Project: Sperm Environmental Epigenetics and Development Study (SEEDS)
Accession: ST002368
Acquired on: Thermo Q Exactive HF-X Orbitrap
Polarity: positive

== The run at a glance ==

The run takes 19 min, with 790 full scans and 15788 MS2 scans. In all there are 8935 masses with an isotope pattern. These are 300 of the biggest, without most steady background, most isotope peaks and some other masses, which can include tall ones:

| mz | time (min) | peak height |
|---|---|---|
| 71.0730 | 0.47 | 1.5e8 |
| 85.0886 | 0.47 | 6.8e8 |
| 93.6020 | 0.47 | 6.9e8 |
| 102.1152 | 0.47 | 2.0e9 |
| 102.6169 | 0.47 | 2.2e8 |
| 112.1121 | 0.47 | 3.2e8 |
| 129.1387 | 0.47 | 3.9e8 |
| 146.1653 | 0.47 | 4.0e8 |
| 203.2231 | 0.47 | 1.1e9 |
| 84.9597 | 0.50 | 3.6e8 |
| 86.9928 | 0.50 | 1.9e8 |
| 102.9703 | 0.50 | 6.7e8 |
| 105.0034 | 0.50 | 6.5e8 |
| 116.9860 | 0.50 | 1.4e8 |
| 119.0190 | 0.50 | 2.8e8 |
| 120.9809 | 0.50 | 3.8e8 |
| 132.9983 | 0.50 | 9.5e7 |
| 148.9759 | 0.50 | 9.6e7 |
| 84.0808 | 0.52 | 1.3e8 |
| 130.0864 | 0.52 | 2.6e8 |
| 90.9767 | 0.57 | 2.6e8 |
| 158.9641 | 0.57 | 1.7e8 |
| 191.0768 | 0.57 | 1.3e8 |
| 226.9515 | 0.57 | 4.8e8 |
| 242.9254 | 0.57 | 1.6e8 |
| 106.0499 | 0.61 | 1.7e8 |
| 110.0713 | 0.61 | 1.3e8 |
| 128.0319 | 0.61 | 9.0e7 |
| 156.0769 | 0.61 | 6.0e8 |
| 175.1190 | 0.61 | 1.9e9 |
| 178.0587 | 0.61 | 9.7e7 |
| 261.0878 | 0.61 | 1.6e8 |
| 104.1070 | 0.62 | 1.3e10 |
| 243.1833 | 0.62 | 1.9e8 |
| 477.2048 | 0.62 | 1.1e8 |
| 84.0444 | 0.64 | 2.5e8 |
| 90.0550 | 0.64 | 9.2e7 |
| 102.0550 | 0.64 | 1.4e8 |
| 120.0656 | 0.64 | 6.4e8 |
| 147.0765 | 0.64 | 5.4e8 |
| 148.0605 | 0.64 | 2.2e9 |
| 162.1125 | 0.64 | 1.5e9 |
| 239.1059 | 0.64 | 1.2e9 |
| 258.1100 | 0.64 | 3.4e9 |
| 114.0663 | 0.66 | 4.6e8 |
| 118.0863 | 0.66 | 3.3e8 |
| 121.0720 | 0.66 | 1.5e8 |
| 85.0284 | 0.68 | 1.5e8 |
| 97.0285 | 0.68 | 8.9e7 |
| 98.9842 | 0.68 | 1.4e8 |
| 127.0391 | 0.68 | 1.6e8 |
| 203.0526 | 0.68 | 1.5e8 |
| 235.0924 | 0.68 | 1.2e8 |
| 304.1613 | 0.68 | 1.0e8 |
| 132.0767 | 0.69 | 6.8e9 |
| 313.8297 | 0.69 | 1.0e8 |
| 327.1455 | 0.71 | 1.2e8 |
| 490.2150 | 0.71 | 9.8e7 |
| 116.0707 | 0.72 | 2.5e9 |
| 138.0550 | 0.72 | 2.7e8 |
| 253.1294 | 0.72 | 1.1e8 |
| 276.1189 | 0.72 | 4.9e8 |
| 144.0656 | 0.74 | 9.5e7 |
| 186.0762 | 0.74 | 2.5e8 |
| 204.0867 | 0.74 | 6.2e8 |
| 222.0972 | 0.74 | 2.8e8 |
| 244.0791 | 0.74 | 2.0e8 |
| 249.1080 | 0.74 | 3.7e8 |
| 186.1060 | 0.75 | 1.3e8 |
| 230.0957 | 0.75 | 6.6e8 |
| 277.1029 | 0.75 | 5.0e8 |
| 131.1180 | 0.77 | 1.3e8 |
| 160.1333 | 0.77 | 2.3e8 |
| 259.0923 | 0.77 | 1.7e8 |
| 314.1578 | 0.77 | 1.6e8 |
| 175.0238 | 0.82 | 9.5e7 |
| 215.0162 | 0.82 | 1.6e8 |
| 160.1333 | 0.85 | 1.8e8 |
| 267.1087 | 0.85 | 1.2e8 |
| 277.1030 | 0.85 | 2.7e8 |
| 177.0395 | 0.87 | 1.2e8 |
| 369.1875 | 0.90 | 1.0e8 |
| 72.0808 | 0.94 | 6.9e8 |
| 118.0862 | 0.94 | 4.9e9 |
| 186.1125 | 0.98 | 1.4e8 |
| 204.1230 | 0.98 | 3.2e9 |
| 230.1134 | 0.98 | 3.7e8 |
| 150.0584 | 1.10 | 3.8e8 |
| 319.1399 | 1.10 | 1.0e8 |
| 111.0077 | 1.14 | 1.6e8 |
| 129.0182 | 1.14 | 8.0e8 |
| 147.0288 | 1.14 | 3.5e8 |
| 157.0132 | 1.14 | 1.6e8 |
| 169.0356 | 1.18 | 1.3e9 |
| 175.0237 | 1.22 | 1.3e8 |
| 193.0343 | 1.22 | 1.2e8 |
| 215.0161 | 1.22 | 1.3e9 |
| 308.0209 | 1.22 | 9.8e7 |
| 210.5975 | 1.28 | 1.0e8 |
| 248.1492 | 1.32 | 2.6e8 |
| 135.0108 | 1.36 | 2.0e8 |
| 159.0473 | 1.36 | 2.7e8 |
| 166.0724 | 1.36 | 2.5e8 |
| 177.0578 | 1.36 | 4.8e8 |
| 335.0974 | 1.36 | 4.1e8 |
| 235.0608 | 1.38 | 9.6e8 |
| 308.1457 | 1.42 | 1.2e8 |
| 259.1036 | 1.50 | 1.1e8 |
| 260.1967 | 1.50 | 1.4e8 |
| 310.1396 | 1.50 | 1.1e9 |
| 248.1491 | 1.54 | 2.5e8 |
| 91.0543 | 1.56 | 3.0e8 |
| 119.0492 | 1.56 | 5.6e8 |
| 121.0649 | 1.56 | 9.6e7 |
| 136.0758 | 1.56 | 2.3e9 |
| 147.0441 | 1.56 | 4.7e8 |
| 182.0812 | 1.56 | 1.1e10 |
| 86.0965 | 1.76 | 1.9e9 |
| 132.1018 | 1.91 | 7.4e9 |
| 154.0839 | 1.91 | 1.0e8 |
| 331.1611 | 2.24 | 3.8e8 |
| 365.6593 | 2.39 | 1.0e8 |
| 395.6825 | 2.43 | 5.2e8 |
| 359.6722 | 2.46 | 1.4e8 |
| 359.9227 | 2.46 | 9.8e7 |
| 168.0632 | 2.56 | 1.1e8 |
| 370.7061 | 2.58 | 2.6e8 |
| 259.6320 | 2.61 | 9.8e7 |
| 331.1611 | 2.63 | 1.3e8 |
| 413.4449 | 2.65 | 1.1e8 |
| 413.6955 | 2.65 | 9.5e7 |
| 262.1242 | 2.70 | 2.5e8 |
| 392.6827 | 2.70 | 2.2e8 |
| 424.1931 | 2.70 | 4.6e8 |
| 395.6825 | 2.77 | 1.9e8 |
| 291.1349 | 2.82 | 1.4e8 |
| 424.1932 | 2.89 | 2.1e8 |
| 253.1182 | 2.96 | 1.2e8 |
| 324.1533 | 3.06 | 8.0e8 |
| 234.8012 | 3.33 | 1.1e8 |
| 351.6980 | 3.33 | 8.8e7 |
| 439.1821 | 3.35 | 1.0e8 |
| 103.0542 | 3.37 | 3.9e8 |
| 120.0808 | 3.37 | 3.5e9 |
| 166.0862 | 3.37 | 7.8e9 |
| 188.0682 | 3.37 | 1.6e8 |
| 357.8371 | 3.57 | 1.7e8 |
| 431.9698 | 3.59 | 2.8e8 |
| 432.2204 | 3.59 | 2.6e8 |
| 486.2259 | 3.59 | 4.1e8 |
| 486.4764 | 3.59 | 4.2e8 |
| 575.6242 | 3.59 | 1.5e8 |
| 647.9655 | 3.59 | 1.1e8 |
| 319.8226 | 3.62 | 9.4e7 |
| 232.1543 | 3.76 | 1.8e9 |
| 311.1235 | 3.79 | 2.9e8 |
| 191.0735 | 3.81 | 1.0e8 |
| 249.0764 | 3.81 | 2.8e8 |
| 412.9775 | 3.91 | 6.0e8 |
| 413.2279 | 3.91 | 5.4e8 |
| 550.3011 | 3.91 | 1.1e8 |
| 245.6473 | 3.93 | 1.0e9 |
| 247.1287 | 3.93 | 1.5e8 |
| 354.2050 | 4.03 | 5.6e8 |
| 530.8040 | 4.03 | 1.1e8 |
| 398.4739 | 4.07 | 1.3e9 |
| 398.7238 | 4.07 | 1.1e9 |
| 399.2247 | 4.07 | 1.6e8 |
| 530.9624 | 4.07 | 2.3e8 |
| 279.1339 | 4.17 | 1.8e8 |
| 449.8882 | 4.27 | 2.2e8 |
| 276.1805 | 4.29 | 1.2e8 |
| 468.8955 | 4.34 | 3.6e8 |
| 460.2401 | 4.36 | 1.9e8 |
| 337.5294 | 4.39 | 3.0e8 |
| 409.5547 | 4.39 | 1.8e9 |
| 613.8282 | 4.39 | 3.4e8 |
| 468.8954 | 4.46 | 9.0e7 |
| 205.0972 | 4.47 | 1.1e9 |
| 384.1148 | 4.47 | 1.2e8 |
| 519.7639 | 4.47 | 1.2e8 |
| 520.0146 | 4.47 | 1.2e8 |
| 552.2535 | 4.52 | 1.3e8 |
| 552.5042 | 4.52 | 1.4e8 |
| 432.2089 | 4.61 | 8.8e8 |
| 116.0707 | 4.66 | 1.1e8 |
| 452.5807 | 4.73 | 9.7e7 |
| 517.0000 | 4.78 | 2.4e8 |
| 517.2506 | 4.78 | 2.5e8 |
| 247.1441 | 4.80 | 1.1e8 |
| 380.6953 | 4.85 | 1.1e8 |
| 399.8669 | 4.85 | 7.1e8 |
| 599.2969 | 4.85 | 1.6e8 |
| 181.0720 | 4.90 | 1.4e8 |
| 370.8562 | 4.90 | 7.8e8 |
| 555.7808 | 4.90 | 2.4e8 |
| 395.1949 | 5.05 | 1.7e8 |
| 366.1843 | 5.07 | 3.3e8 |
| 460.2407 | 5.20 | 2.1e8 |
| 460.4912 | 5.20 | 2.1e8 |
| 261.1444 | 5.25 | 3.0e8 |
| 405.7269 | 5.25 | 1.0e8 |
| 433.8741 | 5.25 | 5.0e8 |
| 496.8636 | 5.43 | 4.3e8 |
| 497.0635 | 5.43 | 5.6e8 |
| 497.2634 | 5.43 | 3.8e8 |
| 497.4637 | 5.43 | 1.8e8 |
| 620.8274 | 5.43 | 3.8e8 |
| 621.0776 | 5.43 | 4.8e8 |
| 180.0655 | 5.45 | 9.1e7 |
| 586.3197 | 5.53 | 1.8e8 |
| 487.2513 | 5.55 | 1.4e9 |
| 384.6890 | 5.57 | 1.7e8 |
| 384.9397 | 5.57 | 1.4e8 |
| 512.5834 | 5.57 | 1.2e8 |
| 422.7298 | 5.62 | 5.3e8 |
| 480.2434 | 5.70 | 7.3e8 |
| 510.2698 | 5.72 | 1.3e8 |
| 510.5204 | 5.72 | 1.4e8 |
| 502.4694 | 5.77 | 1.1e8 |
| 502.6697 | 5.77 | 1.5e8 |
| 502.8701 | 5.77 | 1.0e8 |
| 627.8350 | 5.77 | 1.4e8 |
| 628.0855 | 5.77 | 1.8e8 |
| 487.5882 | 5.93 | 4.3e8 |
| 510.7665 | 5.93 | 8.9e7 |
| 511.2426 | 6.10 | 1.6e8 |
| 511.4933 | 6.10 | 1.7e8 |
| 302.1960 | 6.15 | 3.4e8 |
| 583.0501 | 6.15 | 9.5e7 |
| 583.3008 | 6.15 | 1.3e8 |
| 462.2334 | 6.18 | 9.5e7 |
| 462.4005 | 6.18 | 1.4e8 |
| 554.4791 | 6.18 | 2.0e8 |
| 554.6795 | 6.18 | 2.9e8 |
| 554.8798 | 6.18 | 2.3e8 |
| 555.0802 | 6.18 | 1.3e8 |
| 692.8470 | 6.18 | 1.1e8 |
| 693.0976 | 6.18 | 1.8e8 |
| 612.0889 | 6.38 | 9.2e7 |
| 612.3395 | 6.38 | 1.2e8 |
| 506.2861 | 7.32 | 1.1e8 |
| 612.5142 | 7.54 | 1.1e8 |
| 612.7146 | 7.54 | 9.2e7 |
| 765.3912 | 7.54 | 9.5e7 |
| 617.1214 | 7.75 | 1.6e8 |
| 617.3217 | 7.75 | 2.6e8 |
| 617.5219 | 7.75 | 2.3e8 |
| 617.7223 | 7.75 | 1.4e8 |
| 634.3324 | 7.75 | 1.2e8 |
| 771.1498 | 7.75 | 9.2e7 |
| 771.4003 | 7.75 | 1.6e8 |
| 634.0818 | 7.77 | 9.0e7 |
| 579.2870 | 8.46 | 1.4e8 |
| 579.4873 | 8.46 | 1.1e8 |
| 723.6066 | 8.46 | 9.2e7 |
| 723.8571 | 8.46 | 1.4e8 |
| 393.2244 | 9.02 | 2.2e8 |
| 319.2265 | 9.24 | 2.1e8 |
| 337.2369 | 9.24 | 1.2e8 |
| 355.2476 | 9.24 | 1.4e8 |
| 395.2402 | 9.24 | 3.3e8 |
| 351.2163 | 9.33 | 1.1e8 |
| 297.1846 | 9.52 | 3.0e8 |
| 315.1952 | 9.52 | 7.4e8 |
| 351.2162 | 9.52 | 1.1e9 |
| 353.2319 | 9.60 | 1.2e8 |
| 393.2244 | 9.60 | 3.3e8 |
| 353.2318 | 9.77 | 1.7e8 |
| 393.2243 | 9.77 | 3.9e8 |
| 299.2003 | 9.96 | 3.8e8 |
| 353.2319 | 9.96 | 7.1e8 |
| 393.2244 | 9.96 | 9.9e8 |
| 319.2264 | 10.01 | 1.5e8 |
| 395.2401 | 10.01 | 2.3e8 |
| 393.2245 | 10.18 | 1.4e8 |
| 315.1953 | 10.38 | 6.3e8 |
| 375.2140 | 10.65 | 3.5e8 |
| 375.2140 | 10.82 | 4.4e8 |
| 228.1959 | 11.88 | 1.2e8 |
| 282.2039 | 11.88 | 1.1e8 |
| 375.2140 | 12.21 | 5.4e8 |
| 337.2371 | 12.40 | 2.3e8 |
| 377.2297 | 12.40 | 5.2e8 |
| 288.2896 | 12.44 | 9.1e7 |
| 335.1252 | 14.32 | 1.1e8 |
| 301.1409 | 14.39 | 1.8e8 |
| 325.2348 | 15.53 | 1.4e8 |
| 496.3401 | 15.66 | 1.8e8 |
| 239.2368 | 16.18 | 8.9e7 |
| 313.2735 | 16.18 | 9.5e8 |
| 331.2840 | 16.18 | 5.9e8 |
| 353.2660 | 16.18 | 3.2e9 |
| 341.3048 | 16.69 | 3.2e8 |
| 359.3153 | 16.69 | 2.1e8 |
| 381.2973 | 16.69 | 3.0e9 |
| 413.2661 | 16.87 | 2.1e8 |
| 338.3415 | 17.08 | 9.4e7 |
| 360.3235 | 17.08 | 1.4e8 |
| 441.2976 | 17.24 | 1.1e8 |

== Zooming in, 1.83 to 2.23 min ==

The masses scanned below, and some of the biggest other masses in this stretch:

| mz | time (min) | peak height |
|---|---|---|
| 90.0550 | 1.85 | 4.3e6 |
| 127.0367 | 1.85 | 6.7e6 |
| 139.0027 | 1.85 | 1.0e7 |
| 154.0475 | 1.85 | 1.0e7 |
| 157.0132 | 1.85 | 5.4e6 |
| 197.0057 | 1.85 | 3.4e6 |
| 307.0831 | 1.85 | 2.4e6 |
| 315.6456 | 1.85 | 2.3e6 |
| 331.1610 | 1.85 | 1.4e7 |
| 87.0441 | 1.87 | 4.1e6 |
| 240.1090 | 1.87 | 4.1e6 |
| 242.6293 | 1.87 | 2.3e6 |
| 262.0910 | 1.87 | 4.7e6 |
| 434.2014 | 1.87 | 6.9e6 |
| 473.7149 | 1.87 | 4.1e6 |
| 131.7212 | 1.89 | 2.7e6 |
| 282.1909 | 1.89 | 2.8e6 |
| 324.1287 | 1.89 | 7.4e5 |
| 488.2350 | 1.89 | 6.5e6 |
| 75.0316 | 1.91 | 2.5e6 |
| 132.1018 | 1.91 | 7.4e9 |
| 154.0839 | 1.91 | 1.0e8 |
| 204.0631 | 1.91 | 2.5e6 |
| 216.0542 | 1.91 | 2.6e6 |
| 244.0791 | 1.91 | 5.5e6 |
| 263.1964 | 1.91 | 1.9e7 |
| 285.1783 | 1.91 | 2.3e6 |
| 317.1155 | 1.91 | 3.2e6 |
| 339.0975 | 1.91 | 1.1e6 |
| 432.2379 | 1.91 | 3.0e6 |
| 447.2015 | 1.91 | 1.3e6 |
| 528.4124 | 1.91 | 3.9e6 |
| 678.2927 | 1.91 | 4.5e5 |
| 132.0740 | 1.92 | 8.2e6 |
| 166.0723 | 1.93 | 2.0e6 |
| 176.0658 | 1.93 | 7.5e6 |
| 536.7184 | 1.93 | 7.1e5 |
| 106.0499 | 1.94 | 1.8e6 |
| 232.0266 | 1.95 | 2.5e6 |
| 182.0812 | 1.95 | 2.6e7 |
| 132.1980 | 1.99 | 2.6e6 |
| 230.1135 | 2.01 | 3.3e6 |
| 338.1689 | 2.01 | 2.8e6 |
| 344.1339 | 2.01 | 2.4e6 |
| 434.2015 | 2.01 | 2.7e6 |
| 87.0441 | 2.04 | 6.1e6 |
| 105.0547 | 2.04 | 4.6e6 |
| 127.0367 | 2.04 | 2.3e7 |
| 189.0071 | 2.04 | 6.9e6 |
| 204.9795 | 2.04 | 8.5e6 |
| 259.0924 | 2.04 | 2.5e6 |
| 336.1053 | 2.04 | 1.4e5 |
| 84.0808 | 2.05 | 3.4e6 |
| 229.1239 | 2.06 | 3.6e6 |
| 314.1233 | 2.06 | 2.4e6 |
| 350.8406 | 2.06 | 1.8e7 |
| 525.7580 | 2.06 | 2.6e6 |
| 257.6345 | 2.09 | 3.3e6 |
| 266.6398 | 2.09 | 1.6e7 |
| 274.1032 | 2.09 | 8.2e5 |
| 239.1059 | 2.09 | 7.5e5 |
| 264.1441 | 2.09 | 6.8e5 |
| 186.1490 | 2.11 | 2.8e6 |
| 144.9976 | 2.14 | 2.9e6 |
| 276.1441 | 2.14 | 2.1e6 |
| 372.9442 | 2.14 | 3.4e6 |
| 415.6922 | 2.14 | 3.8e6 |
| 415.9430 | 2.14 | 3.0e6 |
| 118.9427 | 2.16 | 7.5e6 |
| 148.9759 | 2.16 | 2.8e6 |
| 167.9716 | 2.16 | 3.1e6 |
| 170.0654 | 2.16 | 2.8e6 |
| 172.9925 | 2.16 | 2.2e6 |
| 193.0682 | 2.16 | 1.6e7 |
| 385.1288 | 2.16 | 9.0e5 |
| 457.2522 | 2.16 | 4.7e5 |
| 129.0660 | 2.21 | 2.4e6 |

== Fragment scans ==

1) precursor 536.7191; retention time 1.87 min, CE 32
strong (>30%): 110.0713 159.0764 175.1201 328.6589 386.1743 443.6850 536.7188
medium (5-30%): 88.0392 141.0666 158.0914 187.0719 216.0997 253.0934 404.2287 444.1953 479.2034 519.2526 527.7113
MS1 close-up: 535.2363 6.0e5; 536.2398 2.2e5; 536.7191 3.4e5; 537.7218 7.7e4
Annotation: Fragments with one fitting formula: 159.0764 C6H11N2O3+, 110.0713 C5H8N3+, 88.0392 C3H6NO2+. Possible markers: 110.0713 (histidine immonium).

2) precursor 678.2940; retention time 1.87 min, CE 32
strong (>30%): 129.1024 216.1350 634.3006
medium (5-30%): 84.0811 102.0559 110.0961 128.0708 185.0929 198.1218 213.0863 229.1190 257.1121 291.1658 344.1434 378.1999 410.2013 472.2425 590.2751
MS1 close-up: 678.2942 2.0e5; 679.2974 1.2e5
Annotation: Fragments with one fitting formula: 129.1024 C6H13N2O+, 128.0708 C6H10NO2+, 110.0961 C7H12N+, 84.0811 C5H10N+. Possible markers: 84.0811 (lysine or pipecolate immonium). Ranked ion formulas (unconfirmed): C36H42F2N5O4S+, score 0.09.

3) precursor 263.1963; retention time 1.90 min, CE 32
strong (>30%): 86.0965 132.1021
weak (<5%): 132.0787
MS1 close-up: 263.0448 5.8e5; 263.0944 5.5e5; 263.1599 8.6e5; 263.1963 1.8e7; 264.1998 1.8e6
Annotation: Tentative composition C12H27N2O4+. Class: Carboxylic acids and derivatives.
Peaks:
86.0965 C5H12N+ (C7H15NO4 lost)
132.1021 C6H14NO2+ (C6H13NO2 lost)

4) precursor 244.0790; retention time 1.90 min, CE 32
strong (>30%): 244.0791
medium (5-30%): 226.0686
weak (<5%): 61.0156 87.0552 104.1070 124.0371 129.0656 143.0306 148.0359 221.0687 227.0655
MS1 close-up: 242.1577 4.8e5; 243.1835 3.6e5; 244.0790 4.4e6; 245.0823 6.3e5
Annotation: Tentatively N-Acetyl-D-Mannosamine, CC(=O)NC(C=O)C(O)C(O)C(O)CO (C8H15NO6, [M+Na]+). Class: Organooxygen compounds.
Peaks:
124.0371 C4H7NNaO2+ (C4H8O4 lost)
143.0306 C4H8NaO4+ (C4H7NO2 lost)
226.0686 C8H13NNaO5+ (H2O lost)
244.0791 C8H15NNaO6+ (precursor)
Possible structures for C8H15NO6 [M+Na]+ (probability):
N-Acetyl-D-Mannosamine, CC(=O)NC(C=O)C(O)C(O)C(O)CO: 67%
N-acetylglucosamine, CC(=O)NC1C(O)OC(CO)C(O)C1O: 7%
none of these: 26%

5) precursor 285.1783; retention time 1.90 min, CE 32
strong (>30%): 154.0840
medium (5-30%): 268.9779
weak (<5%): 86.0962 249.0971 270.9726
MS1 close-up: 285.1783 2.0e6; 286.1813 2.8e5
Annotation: Composition C12H26N2NaO4+; not identified further. Class: Carboxylic acids and derivatives.
Peaks:
154.0840 C6H13NNaO2+ (C6H13NO2 lost)

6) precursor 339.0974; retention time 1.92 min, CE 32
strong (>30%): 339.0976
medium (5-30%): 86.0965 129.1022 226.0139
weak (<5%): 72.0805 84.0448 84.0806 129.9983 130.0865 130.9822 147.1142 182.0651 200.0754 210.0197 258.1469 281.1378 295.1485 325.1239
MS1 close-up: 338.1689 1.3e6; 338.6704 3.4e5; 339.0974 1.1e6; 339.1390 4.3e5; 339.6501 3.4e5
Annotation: Fragments with one fitting formula: 130.0865 C6H12NO2+, 129.1022 C6H13N2O+, 86.0965 C5H12N+, 84.0806 C5H10N+, 84.0448 C4H6NO+, 72.0805 C4H10N+. Possible markers: 86.0965 (leucine or isoleucine immonium), 84.0448 (glutamate or glutamine fragment). The spectrum may be mixed.

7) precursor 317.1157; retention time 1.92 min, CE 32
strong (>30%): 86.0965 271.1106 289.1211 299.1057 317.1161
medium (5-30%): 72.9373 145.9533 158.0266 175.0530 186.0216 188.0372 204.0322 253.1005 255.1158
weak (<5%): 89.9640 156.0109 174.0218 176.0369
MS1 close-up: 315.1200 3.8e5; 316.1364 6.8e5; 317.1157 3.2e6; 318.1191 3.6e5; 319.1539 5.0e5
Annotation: Probably not a sample metabolite as such: iron adduct ion, FeC12H25N2O4+.

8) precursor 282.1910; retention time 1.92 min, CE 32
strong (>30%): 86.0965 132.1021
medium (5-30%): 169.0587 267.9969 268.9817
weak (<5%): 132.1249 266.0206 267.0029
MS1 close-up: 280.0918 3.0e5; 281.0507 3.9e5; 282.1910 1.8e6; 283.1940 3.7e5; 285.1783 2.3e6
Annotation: Ion C12H28NO6+, likely [M+H]+ of C12H27NO6; structure open. This scan alone may not settle the call.
Peaks:
86.0965 C5H12N+ (C7H16O6 lost)
132.1021 C6H14NO2+ (C6H14O4 lost)
Possible structures for C12H27NO6 [M+H]+ (probability):
OCCOCCOCCOCCN(CCO)CCO: 13%
OCCOCCNCCOCCOCCOCCO: 5%
none of these: 82%

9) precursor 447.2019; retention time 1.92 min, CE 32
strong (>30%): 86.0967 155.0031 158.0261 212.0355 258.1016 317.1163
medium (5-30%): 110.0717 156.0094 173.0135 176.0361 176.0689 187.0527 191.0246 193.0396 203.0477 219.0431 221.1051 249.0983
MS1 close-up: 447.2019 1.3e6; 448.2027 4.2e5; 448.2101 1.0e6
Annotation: Probably not a sample metabolite as such: iron adduct ion, FeC18H37N3O6+.

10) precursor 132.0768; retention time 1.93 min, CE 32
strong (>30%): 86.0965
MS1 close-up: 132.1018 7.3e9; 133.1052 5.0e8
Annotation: Tentative composition C4H10N3O2+. Some main peaks are unassigned, so the spectrum may be mixed. The spectrum may be mixed.

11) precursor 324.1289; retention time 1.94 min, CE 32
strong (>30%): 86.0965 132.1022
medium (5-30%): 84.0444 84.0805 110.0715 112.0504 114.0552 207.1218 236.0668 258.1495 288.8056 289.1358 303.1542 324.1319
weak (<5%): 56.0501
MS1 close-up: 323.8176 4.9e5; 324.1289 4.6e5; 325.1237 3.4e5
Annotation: Fragments with one fitting formula: 132.1022 C6H14NO2+, 114.0552 C5H8NO2+, 112.0504 C4H6N3O+, 110.0715 C5H8N3+, 86.0965 C5H12N+, 84.0805 C5H10N+, 84.0444 C4H6NO+. Possible markers: 110.0715 (histidine immonium), 86.0965 (leucine or isoleucine immonium), 84.0805 (lysine or pipecolate immonium). The spectrum may be mixed.

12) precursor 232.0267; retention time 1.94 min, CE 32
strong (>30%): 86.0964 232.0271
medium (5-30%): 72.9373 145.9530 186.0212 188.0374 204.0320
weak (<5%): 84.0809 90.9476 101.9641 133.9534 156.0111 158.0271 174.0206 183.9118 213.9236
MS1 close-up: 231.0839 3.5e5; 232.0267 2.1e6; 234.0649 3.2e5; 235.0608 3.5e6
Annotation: Reads as inorganic or metal-containing ion. This scan alone may not settle the call.

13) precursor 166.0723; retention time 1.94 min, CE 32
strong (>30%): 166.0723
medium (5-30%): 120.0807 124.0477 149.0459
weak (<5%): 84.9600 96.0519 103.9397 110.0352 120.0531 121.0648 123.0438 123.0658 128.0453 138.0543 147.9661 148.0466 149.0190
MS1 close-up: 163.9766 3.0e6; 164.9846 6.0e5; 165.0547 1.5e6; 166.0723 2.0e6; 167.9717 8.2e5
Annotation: Composition C6H8N5O+; not identified further. May be an in-source fragment.

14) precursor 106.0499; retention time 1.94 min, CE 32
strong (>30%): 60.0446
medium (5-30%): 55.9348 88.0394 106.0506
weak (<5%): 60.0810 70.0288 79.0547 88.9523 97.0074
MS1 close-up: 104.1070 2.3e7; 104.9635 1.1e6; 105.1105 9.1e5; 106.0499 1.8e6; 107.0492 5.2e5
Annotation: Likely SERINE, NC(CO)C(=O)O (C3H7NO3, [M+H]+). Class: Carboxylic acids and derivatives.
Peaks:
60.0446 C2H6NO+ (CH2O2 lost)
70.0288 C3H4NO+ (2 H2O lost)
88.0394 C3H6NO2+ (H2O lost)
106.0506 C3H8NO3+ (precursor)
Possible structures for C3H7NO3 [M+H]+ (probability):
SERINE, NC(CO)C(=O)O: 85%
none of these: 15%

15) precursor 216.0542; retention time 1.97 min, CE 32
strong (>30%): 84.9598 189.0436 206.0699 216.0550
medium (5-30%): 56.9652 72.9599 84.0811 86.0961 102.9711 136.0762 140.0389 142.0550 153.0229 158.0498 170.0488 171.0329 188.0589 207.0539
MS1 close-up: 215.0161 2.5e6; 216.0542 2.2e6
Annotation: Probably not a sample metabolite as such: calcium adduct ion, CaC7H14NO4+.

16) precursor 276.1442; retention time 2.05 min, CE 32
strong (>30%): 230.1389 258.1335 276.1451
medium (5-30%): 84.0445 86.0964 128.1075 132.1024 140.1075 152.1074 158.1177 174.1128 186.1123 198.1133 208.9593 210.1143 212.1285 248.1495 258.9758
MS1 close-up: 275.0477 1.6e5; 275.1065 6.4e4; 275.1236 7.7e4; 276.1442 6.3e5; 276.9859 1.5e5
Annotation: Composition C12H22NO6+; not identified further. Class: Carboxylic acids and derivatives.
Peaks:
84.0445 C4H6NO+ (C8H16O5 lost)
86.0964 C5H12N+ (C7H10O6 lost)
128.1075 C7H14NO+ (C5H8O5 lost)
132.1024 C6H14NO2+ (C6H8O4 lost)
140.1075 C8H14NO+ (C4H8O5 lost)
152.1074 C9H14NO+ (C3H8O5 lost)
158.1177 C8H16NO2+ (C4H6O4 lost)
174.1128 C8H16NO3+ (C4H6O3 lost)
186.1123 C9H16NO3+ (C3H6O3 lost)
198.1133 C10H16NO3+ (C2H6O3 lost)
212.1285 C11H18NO3+ (CH2O2 + H2O lost)
230.1389 C11H20NO4+ (CH2O2 lost)
248.1495 C11H22NO5+ (CO lost)
258.1335 C12H20NO5+ (H2O lost)
276.1451 C12H22NO6+ (precursor)

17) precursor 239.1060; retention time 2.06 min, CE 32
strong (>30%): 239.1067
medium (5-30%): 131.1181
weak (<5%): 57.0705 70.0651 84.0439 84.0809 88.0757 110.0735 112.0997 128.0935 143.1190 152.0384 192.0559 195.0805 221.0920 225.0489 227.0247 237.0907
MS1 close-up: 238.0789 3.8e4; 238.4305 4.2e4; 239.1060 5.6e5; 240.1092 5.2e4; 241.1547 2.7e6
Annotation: Formula C8H18N2O4S, ion [M+H]+. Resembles 4-(2-Hydroxyethyl)-1-piperazineethanesulfonic acid (O=S(=O)([O-])CCN1CC[NH+](CCO)CC1) but not peak for peak; possibly an isomer. Class: Diazinanes.
Peaks:
70.0651 C4H8N+ (C4H11NO4S lost)
84.0809 C5H10N+ (C3H9NO4S lost)
88.0757 C4H10NO+ (C4H9NO3S lost)
131.1181 C6H15N2O+ (C2H4O3S lost)
143.1190 C7H15N2O+ (CH4O3S lost)
152.0384 C4H10NO3S+ (C4H9NO lost)
195.0805 C6H15N2O3S+ (C2H4O lost)
239.1067 C8H19N2O4S+ (precursor)

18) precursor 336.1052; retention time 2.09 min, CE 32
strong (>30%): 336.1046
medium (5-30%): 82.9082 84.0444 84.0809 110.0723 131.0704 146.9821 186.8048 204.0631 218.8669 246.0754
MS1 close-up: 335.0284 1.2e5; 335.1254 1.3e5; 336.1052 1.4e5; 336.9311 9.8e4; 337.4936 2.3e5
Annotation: Ion C14H19NNaO7+, likely [M+Na]+ of C14H19NO7; structure open. This scan alone may not settle the call.
Peaks:
84.0444 C4H6NO+
84.0809 C5H10N+
131.0704 C6H11O3+
204.0631 C9H11NNaO3+ (C5H8O4 lost)
246.0754 C13H12NO4+
336.1046 C14H19NNaO7+ (precursor)

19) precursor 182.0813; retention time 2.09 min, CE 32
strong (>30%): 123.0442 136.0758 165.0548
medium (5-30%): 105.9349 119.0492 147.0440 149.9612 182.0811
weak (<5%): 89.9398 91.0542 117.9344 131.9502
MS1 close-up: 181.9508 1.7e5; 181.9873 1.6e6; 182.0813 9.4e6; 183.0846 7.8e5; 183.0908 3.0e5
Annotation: Neutral formula C9H11NO3 ([M+H]+); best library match Tyrosine, SMILES NC(Cc1ccc(O)cc1)C(=O)O. Compound class: Organic acids and derivatives > Carboxylic acids and derivatives.
Peaks:
91.0542 C7H7+ (C2H5NO3 lost)
119.0492 C8H7O+ (CH5NO2 lost)
123.0442 C7H7O2+ (C2H5NO lost)
136.0758 C8H10NO+ (CH2O2 lost)
147.0440 C9H7O2+ (H2O + NH3 lost)
165.0548 C9H9O3+ (NH3 lost)
182.0811 C9H12NO3+ (precursor)

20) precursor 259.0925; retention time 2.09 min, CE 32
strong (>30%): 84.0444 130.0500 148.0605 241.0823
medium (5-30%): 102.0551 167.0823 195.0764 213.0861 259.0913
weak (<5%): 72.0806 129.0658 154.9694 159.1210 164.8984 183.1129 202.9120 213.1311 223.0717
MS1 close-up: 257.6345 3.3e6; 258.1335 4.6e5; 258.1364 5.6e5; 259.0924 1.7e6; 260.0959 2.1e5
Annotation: Composition C10H15N2O6+; not identified further. Class: Carboxylic acids and derivatives.
Peaks:
84.0444 C4H6NO+ (C6H9NO5 lost)
102.0551 C4H8NO2+ (C6H7NO4 lost)
130.0500 C5H8NO3+ (C5H7NO3 lost)
148.0605 C5H10NO4+ (C5H5NO2 lost)
167.0823 C8H11N2O2+ (C2H4O4 lost)
195.0764 C9H11N2O3+ (CH2O2 + H2O lost)
241.0823 C10H13N2O5+ (H2O lost)
259.0913 C10H15N2O6+ (precursor)

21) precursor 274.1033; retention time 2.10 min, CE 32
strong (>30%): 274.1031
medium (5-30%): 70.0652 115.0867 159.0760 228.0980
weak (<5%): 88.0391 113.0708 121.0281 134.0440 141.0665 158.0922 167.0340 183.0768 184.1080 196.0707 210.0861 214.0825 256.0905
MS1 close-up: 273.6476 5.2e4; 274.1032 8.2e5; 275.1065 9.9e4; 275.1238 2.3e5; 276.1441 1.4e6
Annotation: Composition C10H16N3O6+; not identified further.
Peaks:
70.0652 C4H8N+
88.0391 C3H6NO2+ (C7H10N2O4 lost)
113.0708 C5H9N2O+ (C5H7NO5 lost)
115.0867 C5H11N2O+ (C5H5NO5 lost)
121.0281 C7H5O2+ (C3H11N3O4 lost)
134.0440 C4H8NO4+ (C6H8N2O2 lost)
141.0665 C6H9N2O2+ (C4H7NO4 lost)
158.0922 C6H12N3O2+ (C4H4O4 lost)
159.0760 C6H11N2O3+ (C4H5NO3 lost)
167.0340 C8H7O4+ (C2H9N3O2 lost)
183.0768 C8H11N2O3+ (C2H5NO3 lost)
184.1080 C8H14N3O2+ (C2H2O4 lost)
214.0825 C8H12N3O4+ (C2H4O2 lost)
228.0980 C9H14N3O4+ (CH2O2 lost)
274.1031 C10H16N3O6+ (precursor)

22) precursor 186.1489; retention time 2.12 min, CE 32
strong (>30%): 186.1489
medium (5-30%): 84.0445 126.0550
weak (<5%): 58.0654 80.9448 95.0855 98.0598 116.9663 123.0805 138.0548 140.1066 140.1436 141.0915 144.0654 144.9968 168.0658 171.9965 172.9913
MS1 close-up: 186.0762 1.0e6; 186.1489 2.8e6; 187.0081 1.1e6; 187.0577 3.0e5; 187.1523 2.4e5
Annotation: Tentative composition C10H20NO2+.

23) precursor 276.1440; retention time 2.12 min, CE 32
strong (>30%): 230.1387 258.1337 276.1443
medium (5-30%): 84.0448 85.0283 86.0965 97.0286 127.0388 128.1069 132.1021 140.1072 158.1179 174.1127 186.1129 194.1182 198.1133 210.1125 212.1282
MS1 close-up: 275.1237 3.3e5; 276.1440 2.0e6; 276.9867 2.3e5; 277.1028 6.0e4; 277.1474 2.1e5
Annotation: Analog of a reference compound (CC(C)CC(NC(C=O)C(O)C(O)C(O)CO)C(=O)O); mass difference -18.0106, -H2O. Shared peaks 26, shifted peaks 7. Ion formula C12H22NO6+. Most simply water lost: an anhydro form, or an in-source dehydration ion of the same compound, position undetermined. The scaffold is a hypothesis.
Peaks:
84.0448 C4H6NO+ (C8H16O5 lost)
85.0283 C4H5O2+ (C8H17NO4 lost)
86.0965 C5H12N+ (C7H10O6 lost)
97.0286 C5H5O2+ (C7H17NO4 lost)
127.0388 C6H7O3+ (C6H15NO3 lost)
128.1069 C7H14NO+ (C5H8O5 lost)
132.1021 C6H14NO2+ (C6H8O4 lost)
140.1072 C8H14NO+ (C4H8O5 lost)
158.1179 C8H16NO2+ (C4H6O4 lost)
174.1127 C8H16NO3+ (C4H6O3 lost)
186.1129 C9H16NO3+ (C3H6O3 lost)
194.1182 C11H16NO2+
198.1133 C10H16NO3+ (C2H6O3 lost)
210.1125 C11H16NO3+
212.1282 C11H18NO3+ (CH2O2 + H2O lost)
230.1387 C11H20NO4+ (CH2O2 lost)
258.1337 C12H20NO5+ (H2O lost)
276.1443 C12H22NO6+ (precursor)

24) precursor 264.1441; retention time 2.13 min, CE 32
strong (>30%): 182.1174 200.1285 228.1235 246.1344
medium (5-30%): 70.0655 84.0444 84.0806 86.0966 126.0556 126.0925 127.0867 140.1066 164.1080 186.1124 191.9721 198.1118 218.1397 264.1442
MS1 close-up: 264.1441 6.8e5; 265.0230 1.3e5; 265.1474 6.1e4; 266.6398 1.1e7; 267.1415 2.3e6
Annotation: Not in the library, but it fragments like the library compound (CC(C)CC(NC(C=O)C(O)C(O)C(O)CO)C(=O)O) offset by -30.0106 = -CH2O. (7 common, 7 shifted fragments) Likely C11H21NO6, observed as [M+H]+. The scaffold is a hypothesis.
Peaks:
84.0444 C4H6NO+ (C7H16O5 lost)
86.0966 C5H12N+ (C6H10O6 lost)
126.0556 C6H8NO2+
140.1066 C8H14NO+ (C3H8O5 lost)
164.1080 C10H14NO+
182.1174 C10H16NO2+
186.1124 C9H16NO3+ (C2H6O3 lost)
198.1118 C10H16NO3+
200.1285 C10H18NO3+ (CH2O2 + H2O lost)
218.1397 C10H20NO4+ (CH2O2 lost)
228.1235 C11H18NO4+ (2 H2O lost)
246.1344 C11H20NO5+ (H2O lost)
264.1442 C11H22NO6+ (precursor)

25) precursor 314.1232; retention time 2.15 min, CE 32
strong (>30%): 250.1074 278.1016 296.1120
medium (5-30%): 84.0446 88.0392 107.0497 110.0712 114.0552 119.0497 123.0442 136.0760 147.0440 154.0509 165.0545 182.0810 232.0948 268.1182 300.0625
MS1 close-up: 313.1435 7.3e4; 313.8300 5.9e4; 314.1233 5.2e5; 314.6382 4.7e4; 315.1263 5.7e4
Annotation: Appears at about the same time as scan 18, and the two masses fit one molecule, C14H19NO7, as [M+Na]+ there and [M+H]+ here. That would make the ion C14H20NO7+.
Peaks:
84.0446 C4H6NO+
88.0392 C3H6NO2+
107.0497 C7H7O+
114.0552 C5H8NO2+
119.0497 C8H7O+ (C6H13NO6 lost)
123.0442 C7H7O2+ (C7H13NO5 lost)
136.0760 C8H10NO+ (C6H10O6 lost)
147.0440 C9H7O2+ (C5H13NO5 lost)
154.0509 C7H8NO3+ (C7H12O4 lost)
165.0545 C9H9O3+ (C5H11NO4 lost)
182.0810 C9H12NO3+ (C5H8O4 lost)
250.1074 C13H16NO4+ (CH2O2 + H2O lost)
268.1182 C13H18NO5+ (CH2O2 lost)
278.1016 C14H16NO5+ (2 H2O lost)
296.1120 C14H18NO6+ (H2O lost)

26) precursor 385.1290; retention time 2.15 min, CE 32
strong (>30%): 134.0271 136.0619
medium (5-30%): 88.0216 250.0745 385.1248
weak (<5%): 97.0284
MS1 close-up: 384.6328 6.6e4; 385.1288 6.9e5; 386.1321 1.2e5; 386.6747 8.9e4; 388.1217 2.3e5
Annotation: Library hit: S-adenosylhomocysteine; C14H20N6O5S; [M+H]+; Nc1ncnc2c1ncn2C1OC(CSCCC(N)C(=O)O)C(O)C1O. Compound class: Nucleosides, nucleotides, and analogues / 5-deoxyribonucleosides.
Peaks:
88.0216 C3H6NS+
97.0284 C5H5O2+
134.0271 C4H8NO2S+
136.0619 C5H6N5+ protonated adenine
250.0745 C9H16NO5S+ (C5H5N5 lost)
385.1248 C14H21N6O5S+ (precursor)

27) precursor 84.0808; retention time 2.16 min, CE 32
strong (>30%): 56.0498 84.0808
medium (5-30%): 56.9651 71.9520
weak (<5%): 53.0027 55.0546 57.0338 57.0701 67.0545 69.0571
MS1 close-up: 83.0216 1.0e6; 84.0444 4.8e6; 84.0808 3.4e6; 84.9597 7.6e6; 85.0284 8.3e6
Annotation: Composition C5H10N+; not identified further. May be an in-source fragment.
Peaks:
55.0546 C4H7+ (CH3N lost)
56.0498 C3H6N+ (C2H4 lost)
57.0701 C4H9+ (HCN lost)
67.0545 C5H7+ (NH3 lost)
84.0808 C5H10N+ (precursor)

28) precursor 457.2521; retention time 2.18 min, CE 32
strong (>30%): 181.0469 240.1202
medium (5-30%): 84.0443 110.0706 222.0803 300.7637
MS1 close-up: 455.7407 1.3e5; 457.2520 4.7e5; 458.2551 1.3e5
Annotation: Likely Propionylcarnitine, CCC(=O)OC(CC(=O)[O-])C[N+](C)(C)C (C10H19NO4, [2M+Na]+). Another ion of the same compound would help confirm this.
Peaks:
84.0443 C4H6NO+
181.0469 C7H10NaO4+
240.1202 C10H19NNaO4+

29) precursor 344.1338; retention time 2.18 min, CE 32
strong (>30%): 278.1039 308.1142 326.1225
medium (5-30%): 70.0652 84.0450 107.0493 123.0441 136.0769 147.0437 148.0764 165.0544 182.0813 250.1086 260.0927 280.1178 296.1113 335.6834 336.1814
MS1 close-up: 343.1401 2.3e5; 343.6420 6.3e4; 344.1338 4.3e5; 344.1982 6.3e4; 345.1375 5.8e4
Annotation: Ion C15H22NO8+, likely [M+H]+ of C15H21NO8; structure open. Class: Carboxylic acids and derivatives.
Peaks:
70.0652 C4H8N+
84.0450 C4H6NO+
107.0493 C7H7O+
123.0441 C7H7O2+
147.0437 C9H7O2+ (C6H15NO6 lost)
148.0764 C9H10NO+ (C6H12O7 lost)
165.0544 C9H9O3+ (C6H13NO5 lost)
182.0813 C9H12NO3+ (C6H10O5 lost)
250.1086 C13H16NO4+ (C2H6O4 lost)
260.0927 C14H14NO4+
280.1178 C14H18NO5+ (CH2O2 + H2O lost)
308.1142 C15H18NO6+ (2 H2O lost)
326.1225 C15H20NO7+ (H2O lost)
Possible structures for C15H21NO8 [M+H]+ (probability):
N-(1-deoxy-fructopyranos-1-yl)-tyrosine betaine, O=C(O)C(Cc1ccc(O)cc1)NCC1(O)OCC(O)C(O)C1O: 8%
O=CC(NC(Cc1ccc(O)cc1)C(=O)O)C(O)C(O)C(O)CO (in silico): 5%
O=C(O)C(Cc1ccc(O)cc1)NCC(=O)C(O)C(O)C(O)CO: 3%
none of these: 84%

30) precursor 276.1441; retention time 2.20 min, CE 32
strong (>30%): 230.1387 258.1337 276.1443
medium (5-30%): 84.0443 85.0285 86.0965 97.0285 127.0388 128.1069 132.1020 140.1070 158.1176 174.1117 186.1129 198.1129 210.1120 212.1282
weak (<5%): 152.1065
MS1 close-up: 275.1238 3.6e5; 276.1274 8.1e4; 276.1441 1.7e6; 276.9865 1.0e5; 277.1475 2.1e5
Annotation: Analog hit: a known compound | CC(C)CC(NC(C=O)C(O)C(O)C(O)CO)C(=O)O | [M+H]+ | delta -18.0106 | -H2O. 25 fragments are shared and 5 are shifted. Ion formula C12H22NO6+. Most simply water lost: an anhydro form, or an in-source dehydration ion of the same compound, position undetermined. The formula is firmer than the structure.
Peaks:
84.0443 C4H6NO+ (C8H16O5 lost)
85.0285 C4H5O2+ (C8H17NO4 lost)
86.0965 C5H12N+ (C7H10O6 lost)
97.0285 C5H5O2+ (C7H17NO4 lost)
127.0388 C6H7O3+ (C6H15NO3 lost)
128.1069 C7H14NO+ (C5H8O5 lost)
132.1020 C6H14NO2+ (C6H8O4 lost)
140.1070 C8H14NO+ (C4H8O5 lost)
152.1065 C9H14NO+ (C3H8O5 lost)
158.1176 C8H16NO2+ (C4H6O4 lost)
174.1117 C8H16NO3+ (C4H6O3 lost)
186.1129 C9H16NO3+ (C3H6O3 lost)
198.1129 C10H16NO3+ (C2H6O3 lost)
210.1120 C11H16NO3+
212.1282 C11H18NO3+ (CH2O2 + H2O lost)
230.1387 C11H20NO4+ (CH2O2 lost)
258.1337 C12H20NO5+ (H2O lost)
276.1443 C12H22NO6+ (precursor)

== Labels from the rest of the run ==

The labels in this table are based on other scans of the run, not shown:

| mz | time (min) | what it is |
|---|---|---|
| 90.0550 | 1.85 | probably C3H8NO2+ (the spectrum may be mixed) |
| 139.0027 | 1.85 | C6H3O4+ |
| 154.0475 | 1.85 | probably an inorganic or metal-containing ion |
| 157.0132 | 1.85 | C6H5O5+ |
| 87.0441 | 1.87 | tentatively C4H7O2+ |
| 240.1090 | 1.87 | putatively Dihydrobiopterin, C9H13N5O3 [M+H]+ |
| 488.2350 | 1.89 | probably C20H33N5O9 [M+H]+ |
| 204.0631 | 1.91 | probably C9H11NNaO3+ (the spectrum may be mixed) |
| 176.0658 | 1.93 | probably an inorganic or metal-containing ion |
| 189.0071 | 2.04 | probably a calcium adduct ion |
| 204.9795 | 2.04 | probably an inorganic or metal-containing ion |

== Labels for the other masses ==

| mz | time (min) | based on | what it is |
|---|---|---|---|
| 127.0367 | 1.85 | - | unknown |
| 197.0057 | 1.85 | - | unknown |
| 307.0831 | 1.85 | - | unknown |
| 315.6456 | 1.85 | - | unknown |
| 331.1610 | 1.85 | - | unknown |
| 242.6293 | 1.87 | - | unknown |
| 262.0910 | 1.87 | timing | probably [M+Na]+ of the molecule that gives 240.1090 (putatively Dihydrobiopterin) |
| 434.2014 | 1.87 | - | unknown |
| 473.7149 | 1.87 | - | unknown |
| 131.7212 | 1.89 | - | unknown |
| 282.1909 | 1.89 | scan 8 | probably C12H27NO6 [M+H]+ |
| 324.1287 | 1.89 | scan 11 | unknown |
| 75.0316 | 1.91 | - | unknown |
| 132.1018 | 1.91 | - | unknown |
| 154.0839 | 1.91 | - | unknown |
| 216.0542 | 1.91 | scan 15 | probably a calcium adduct ion |
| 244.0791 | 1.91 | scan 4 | tentatively N-Acetyl-D-Mannosamine, C8H15NO6 [M+Na]+ |
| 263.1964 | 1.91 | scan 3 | tentatively C12H27N2O4+ |
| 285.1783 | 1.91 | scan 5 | C12H26N2NaO4+ |
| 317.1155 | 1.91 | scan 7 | probably an iron adduct ion |
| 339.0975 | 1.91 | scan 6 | unknown |
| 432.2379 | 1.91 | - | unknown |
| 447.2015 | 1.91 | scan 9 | probably an iron adduct ion |
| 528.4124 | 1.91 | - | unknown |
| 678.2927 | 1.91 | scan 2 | unknown |
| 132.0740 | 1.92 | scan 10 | tentatively C4H10N3O2+ (the spectrum may be mixed) |
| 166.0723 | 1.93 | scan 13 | probably C6H8N5O+ |
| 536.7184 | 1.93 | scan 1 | unknown |
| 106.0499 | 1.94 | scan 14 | likely SERINE, C3H7NO3 [M+H]+ |
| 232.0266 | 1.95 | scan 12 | probably an inorganic or metal-containing ion |
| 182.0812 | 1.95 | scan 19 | putatively Tyrosine, C9H11NO3 [M+H]+ |
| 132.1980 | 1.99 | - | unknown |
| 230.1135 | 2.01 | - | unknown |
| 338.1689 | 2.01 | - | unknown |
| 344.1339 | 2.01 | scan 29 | probably C15H21NO8 [M+H]+ |
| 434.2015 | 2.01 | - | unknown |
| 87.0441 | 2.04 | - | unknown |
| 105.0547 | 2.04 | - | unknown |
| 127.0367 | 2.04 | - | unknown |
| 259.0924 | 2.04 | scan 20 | C10H15N2O6+ |
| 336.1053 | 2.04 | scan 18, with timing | probably [M+Na]+ of the molecule that gives 314.1233 (C14H19NO7) |
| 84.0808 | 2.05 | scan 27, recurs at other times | C5H10N+ (perhaps background, or a peak's tail) |
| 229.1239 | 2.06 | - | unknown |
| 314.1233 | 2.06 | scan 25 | probably C14H19NO7 [M+H]+ |
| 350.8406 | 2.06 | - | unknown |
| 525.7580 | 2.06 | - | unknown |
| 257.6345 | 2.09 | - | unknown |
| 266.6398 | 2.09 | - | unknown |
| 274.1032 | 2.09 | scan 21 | C10H16N3O6+ |
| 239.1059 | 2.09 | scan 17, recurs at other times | tentatively 4-(2-Hydroxyethyl)-1-piperazineethanesulfonic acid or an isomer, C8H18N2O4S [M+H]+, usually a lab contaminant (perhaps background, or a peak's tail) |
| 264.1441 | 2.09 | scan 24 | probably C11H21NO6 [M+H]+ |
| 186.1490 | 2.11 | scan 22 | tentatively C10H20NO2+ |
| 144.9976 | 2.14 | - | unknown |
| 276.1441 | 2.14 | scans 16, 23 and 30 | C12H22NO6+ |
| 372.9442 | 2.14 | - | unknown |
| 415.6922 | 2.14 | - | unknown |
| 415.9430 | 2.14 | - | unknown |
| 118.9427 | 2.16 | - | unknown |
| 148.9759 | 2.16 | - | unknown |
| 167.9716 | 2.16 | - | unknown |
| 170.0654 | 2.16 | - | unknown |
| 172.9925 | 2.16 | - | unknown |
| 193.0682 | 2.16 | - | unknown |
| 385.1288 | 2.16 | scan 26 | putatively S-adenosylhomocysteine, C14H20N6O5S [M+H]+ |
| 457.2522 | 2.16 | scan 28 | likely Propionylcarnitine, C10H19NO4 [2M+Na]+ |
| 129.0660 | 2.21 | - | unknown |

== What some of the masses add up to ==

- At 1.87 min, 2 masses probably come from one molecule, putatively Dihydrobiopterin (C9H13N5O3): 240.1090 [M+H]+ and 262.0910 [M+Na]+.
- At 2.06 min, 2 masses probably come from one molecule, C14H19NO7: 314.1233 [M+H]+ and 336.1053 [M+Na]+.